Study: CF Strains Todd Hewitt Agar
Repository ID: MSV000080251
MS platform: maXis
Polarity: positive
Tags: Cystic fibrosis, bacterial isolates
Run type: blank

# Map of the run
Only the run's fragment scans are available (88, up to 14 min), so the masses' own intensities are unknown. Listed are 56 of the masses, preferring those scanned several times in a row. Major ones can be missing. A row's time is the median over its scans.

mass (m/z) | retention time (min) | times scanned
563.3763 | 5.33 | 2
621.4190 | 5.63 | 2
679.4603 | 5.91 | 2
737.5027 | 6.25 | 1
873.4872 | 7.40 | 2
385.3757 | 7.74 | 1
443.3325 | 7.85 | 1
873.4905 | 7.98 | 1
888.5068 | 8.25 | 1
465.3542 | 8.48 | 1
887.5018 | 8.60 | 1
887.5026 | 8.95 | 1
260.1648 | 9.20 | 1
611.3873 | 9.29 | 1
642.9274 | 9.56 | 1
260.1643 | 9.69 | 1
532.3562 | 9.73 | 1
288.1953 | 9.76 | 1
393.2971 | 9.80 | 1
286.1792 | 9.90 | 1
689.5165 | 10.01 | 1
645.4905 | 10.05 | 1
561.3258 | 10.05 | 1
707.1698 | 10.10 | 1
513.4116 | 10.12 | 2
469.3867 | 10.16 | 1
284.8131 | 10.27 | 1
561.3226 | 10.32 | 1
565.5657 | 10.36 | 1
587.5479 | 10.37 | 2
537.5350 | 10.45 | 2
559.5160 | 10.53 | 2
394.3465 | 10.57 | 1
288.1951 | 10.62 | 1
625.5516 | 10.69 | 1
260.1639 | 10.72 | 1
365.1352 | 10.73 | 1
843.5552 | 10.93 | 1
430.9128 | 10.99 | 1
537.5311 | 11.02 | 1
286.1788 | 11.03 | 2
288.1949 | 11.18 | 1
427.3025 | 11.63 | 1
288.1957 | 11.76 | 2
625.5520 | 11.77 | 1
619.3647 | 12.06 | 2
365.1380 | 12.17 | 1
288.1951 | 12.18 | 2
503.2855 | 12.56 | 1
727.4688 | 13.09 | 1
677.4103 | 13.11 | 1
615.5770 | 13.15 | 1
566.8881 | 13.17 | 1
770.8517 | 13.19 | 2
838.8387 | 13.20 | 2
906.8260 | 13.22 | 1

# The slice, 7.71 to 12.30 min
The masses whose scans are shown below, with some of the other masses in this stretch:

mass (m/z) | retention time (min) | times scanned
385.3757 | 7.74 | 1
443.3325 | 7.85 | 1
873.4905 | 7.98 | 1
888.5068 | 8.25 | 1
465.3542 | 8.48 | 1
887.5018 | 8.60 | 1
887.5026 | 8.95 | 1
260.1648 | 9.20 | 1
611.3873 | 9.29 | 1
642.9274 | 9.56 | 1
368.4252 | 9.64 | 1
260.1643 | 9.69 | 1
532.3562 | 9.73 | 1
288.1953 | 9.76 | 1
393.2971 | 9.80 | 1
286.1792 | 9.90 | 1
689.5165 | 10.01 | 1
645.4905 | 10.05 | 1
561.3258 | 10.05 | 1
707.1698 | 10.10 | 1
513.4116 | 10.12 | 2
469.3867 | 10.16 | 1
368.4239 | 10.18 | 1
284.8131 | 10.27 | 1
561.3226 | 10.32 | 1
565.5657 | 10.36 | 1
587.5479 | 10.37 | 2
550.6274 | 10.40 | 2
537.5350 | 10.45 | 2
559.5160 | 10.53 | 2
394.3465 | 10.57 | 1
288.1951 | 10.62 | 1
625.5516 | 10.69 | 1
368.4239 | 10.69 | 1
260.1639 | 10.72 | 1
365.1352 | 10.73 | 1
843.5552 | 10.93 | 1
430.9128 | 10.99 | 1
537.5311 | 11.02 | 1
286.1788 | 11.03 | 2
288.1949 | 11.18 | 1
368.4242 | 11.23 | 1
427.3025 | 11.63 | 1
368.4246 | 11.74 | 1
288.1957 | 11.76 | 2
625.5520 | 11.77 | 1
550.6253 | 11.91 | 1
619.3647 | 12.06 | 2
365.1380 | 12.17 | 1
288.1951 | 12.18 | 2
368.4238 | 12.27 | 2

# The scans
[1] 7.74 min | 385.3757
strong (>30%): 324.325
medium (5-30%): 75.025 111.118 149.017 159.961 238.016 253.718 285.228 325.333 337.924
Tentative composition C23H49N2O2+. A better scan would help confirm this. Confidence 0.61.
Fragment ions: 324.325 C21H42NO+

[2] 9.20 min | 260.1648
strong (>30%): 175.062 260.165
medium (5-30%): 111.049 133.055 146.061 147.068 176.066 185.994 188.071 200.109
[M+H]+ of C16H21NO2; best candidate, uncertain: 2-heptyl-3-hydroxy-4(1H)-Quinolone, CCCCCCCc1nc2ccccc2c(O)c1O. Confidence 0.57. Likely class: Quinolines and derivatives.
Ranked candidates for C16H21NO2 [M+H]+: 0.57 2-heptyl-3-hydroxy-4(1H)-Quinolone, CCCCCCCc1nc2ccccc2c(O)c1O | 0.43 not listed
Fragment ions: 146.061 C9H8NO+ | 188.071 C11H10NO2+ | 260.165 C16H22NO2+ precursor

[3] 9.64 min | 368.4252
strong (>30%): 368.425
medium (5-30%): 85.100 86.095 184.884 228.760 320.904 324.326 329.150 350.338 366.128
Tentative composition C25H54N+. A better scan would help confirm this.

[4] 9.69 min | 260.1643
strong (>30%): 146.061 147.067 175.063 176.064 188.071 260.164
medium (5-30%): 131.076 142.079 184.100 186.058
Likely formula C16H21NO2 ([M+H]+, ion C16H22NO2+).

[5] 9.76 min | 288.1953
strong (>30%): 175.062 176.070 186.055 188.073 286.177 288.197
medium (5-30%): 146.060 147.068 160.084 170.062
The ion is C18H26NO2+.

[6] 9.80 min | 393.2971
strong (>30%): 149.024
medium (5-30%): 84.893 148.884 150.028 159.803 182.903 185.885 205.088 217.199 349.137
The ion is C22H42NaO4+. A better scan would help confirm this.

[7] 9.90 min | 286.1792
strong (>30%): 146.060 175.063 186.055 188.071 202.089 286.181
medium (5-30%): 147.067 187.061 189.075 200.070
Likely formula C18H23NO2 ([M+H]+, ion C18H24NO2+). Confidence 0.90. Likely class: Quinolines and derivatives.
Fragment ions: 146.060 C9H8NO+ | 186.055 C11H8NO2+ | 188.071 C11H10NO2+ | 200.070 C12H10NO2+ | 286.181 C18H24NO2+ precursor

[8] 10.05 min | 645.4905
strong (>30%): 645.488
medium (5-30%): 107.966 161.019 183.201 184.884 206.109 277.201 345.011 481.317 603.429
Tentative composition C34H70NaO9+. This ion alone may not settle the call. Much of the strong signal is not assigned to this ion.

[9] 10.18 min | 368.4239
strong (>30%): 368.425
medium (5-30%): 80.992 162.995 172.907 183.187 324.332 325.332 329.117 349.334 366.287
Tentative composition C25H54N+. A better scan would help confirm this.

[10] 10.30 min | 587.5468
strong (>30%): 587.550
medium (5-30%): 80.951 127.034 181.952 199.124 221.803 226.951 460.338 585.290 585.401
Tentative composition C36H72N2NaO2+. This ion alone may not settle the call.

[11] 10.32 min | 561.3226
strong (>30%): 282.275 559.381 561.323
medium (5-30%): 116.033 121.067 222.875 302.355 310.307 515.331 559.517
Fragments with one fitting formula: 116.033 C4H6NO3+. Formula: undetermined. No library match.

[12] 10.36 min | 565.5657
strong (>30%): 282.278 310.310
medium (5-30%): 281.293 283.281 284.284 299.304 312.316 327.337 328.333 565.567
[M+H]+ of C36H72N2O2; a weak lead is N-[2-(hexadecanoylamino)ethyl]octadecanamide, CCCCCCCCCCCCCCCCCC(=O)NCCNC(=O)CCCCCCCCCCCCCCC or something close to it. Confidence 0.69.
Fragment ions: 281.293 C18H37N2+ | 282.278 C18H36NO+ | 299.304 C18H39N2O+ | 310.310 C20H40NO+ | 327.337 C20H43N2O+ | 565.567 C36H73N2O2+ precursor

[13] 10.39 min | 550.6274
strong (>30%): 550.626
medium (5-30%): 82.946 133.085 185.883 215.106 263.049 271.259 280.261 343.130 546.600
Tentative composition C38H80N+.

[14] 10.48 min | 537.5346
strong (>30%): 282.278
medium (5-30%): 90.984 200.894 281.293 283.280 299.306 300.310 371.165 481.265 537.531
Tentative composition C34H69N2O2+. A better scan would help confirm this. Confidence 0.84.
Ranked candidates for C34H68N2O2 [M+H]+: 0.15 N-[2-(hexadecanoylamino)ethyl]hexadecanamide, CCCCCCCCCCCCCCCC(=O)NCCNC(=O)CCCCCCCCCCCCCCC | 0.03 2-hexyl-N-[2-(2-hexyldecanoylamino)ethyl]decanamide, CCCCCCCCC(CCCCCC)C(=O)NCCNC(=O)C(CCCCCC)CCCCCCCC | 0.82 not listed
Fragment ions: 281.293 C18H37N2+ | 282.278 C18H36NO+ | 299.306 C18H39N2O+ | 537.531 C34H69N2O2+ precursor

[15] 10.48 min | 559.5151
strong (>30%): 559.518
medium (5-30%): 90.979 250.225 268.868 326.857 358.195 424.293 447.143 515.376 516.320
Tentative composition C34H68N2NaO2+. This ion alone may not settle the call.

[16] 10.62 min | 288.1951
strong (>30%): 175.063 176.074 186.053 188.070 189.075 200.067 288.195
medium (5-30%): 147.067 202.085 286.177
The ion is C18H26NO2+.

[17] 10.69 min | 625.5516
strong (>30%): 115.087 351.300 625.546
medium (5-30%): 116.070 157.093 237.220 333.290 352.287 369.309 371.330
Likely formula C37H72N2O5 ([M+H]+, ion C37H73N2O5+). Confidence 0.78.
Ranked candidates for C37H72N2O5 [M+H]+: 0.20 CCCCCCCCCCCCCCCC(=O)OC(CCCCCCCCCCCCC)CC(=O)NC(CCCN)C(=O)O | 0.13 CCCCCCCCCCCCCCCC(=O)OC(CCCCCCCC)CCCCCCC(=O)NC(CCCN)C(=O)O | 0.67 not listed
Fragment ions: 115.087 C5H11N2O+ | 116.070 C5H10NO2+ | 237.220 C16H29O+ | 333.290 C21H37N2O+ | 351.300 C21H39N2O2+ | 369.309 C21H41N2O3+ | 625.546 C37H73N2O5+ precursor

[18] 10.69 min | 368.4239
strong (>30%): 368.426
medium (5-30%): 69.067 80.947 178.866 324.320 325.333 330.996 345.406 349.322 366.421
The ion is C25H54N+. A better scan would help confirm this.

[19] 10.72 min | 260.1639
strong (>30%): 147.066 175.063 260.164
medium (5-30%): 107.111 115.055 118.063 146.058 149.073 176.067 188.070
[M+H]+ of C16H21NO2; a weak lead is 2-heptyl-3-hydroxy-4(1H)-Quinolone, CCCCCCCc1nc2ccccc2c(O)c1O or something close to it. Confidence 0.57.
Ranked candidates for C16H21NO2 [M+H]+: 0.43 2-heptyl-3-hydroxy-4(1H)-Quinolone, CCCCCCCc1nc2ccccc2c(O)c1O | 0.57 not listed
Fragment ions: 115.055 C9H7+ | 118.063 C8H8N+ | 188.070 C11H10NO2+ | 260.164 C16H22NO2+ precursor

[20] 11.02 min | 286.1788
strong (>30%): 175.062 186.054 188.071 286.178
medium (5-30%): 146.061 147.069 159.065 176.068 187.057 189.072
Tentative composition C18H24NO2+. Confidence 0.57.
Ranked candidates for C18H23NO2 [M+H]+: 0.18 1-hydroxy-2-(non-1-en-1-yl)quinolin-4-one, CCCCCCCC=Cc1cc(=O)c2ccccc2n1O | 0.82 not listed
Fragment ions: 186.054 C11H8NO2+ | 188.071 C11H10NO2+ | 286.178 C18H24NO2+ precursor

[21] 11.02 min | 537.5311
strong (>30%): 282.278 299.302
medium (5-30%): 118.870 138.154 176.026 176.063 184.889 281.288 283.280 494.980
Tentative composition C34H69N2O2+. A better scan would help confirm this.

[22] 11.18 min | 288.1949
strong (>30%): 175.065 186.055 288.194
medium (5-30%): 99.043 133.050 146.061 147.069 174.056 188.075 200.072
The ion is C18H26NO2+. Much of the strong signal is not assigned to this ion.

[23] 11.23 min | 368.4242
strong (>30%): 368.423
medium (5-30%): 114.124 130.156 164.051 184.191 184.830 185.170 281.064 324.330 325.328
Tentative composition C25H54N+. A better scan would help confirm this.

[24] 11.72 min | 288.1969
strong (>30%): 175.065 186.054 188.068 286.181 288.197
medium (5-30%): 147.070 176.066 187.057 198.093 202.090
Tentative composition C18H26NO2+. Much of the strong signal is not assigned to this ion.

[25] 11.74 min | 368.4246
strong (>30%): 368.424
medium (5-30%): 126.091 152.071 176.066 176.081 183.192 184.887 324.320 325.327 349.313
Tentative composition C25H54N+. A better scan would help confirm this. Much of the strong signal is not assigned to this ion.

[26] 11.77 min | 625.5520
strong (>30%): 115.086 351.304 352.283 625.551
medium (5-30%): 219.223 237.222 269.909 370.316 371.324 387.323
Fragments with one fitting formula: 115.086 C5H11N2O+. Candidate ion formulas, none certain: C37H73N2O5+ 0.13. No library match.

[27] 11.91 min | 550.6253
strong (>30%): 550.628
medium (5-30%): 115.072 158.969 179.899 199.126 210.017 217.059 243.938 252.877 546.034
Tentative composition C38H80N+. A better scan would help confirm this. Much of the strong signal is not assigned to this ion.

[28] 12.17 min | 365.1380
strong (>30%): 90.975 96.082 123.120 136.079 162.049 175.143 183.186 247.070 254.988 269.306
Tentative composition C20H22NaO5+. A better scan would help confirm this. Much of the strong signal is not assigned to this ion.

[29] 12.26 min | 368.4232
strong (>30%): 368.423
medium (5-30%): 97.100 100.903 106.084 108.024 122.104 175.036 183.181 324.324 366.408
Tentative composition C25H54N+. A better scan would help confirm this.

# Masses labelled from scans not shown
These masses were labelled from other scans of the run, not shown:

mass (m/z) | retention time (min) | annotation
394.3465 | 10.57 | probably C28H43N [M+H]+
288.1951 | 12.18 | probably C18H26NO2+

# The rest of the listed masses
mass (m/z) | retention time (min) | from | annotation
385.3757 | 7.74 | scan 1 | tentatively C23H49N2O2+
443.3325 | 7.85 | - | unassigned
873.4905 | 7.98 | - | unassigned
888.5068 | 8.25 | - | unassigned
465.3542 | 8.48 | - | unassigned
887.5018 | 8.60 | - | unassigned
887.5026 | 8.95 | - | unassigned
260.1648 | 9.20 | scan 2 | tentatively 2-heptyl-3-hydroxy-4(1H)-Quinolone, C16H21NO2 [M+H]+
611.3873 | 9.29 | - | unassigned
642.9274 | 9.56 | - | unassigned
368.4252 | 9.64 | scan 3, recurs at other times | tentatively C25H54N+ (perhaps background, or a peak's tail)
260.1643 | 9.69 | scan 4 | probably C16H21NO2 [M+H]+
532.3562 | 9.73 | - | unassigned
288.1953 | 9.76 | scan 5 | probably C18H26NO2+
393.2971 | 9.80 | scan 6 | probably C22H42NaO4+
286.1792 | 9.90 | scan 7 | probably C18H23NO2 [M+H]+
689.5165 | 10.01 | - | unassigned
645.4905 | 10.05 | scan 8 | tentatively C34H70NaO9+ (the spectrum may be mixed)
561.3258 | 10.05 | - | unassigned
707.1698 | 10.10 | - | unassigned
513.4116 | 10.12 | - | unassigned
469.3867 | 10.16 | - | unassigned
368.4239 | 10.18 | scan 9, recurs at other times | tentatively C25H54N+ (perhaps background, or a peak's tail)
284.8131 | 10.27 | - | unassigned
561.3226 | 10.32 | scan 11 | unassigned
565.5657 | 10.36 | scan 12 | tentatively N-[2-(hexadecanoylamino)ethyl]octadecanamide or an isomer, C36H72N2O2 [M+H]+, usually a lab contaminant
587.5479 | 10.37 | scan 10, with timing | probably [M+Na]+ of the molecule that gives 565.5657 (tentatively N-[2-(hexadecanoylamino)ethyl]octadecanamide or an isomer), usually a lab contaminant
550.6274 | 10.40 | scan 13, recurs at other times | tentatively C38H80N+ (perhaps background, or a peak's tail)
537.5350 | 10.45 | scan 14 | tentatively C34H69N2O2+
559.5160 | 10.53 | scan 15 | tentatively C34H68N2NaO2+
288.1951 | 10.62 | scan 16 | probably C18H26NO2+
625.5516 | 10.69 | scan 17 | probably C37H72N2O5 [M+H]+
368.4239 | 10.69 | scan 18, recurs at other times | probably C25H54N+ (perhaps background, or a peak's tail)
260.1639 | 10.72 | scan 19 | tentatively 2-heptyl-3-hydroxy-4(1H)-Quinolone or an isomer, C16H21NO2 [M+H]+
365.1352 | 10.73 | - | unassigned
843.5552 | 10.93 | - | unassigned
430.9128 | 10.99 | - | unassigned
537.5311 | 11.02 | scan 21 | tentatively C34H69N2O2+
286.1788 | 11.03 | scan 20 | tentatively C18H24NO2+
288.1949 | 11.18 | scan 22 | probably C18H26NO2+ (the spectrum may be mixed)
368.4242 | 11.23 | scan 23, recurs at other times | tentatively C25H54N+ (perhaps background, or a peak's tail)
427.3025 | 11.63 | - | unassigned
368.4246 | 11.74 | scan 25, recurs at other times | tentatively C25H54N+ (the spectrum may be mixed) (perhaps background, or a peak's tail)
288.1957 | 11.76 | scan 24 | tentatively C18H26NO2+ (the spectrum may be mixed)
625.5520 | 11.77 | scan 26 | unassigned
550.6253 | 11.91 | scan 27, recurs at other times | tentatively C38H80N+ (the spectrum may be mixed) (perhaps background, or a peak's tail)
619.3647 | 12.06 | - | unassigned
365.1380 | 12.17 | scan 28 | tentatively C20H22NaO5+ (the spectrum may be mixed)
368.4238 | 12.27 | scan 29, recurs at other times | tentatively C25H54N+ (perhaps background, or a peak's tail)

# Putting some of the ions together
- At 10.36 min, 2 masses probably come from one molecule, tentatively N-[2-(hexadecanoylamino)ethyl]octadecanamide or an isomer (C36H72N2O2), usually a lab contaminant: 565.5657 [M+H]+ and 587.5479 [M+Na]+.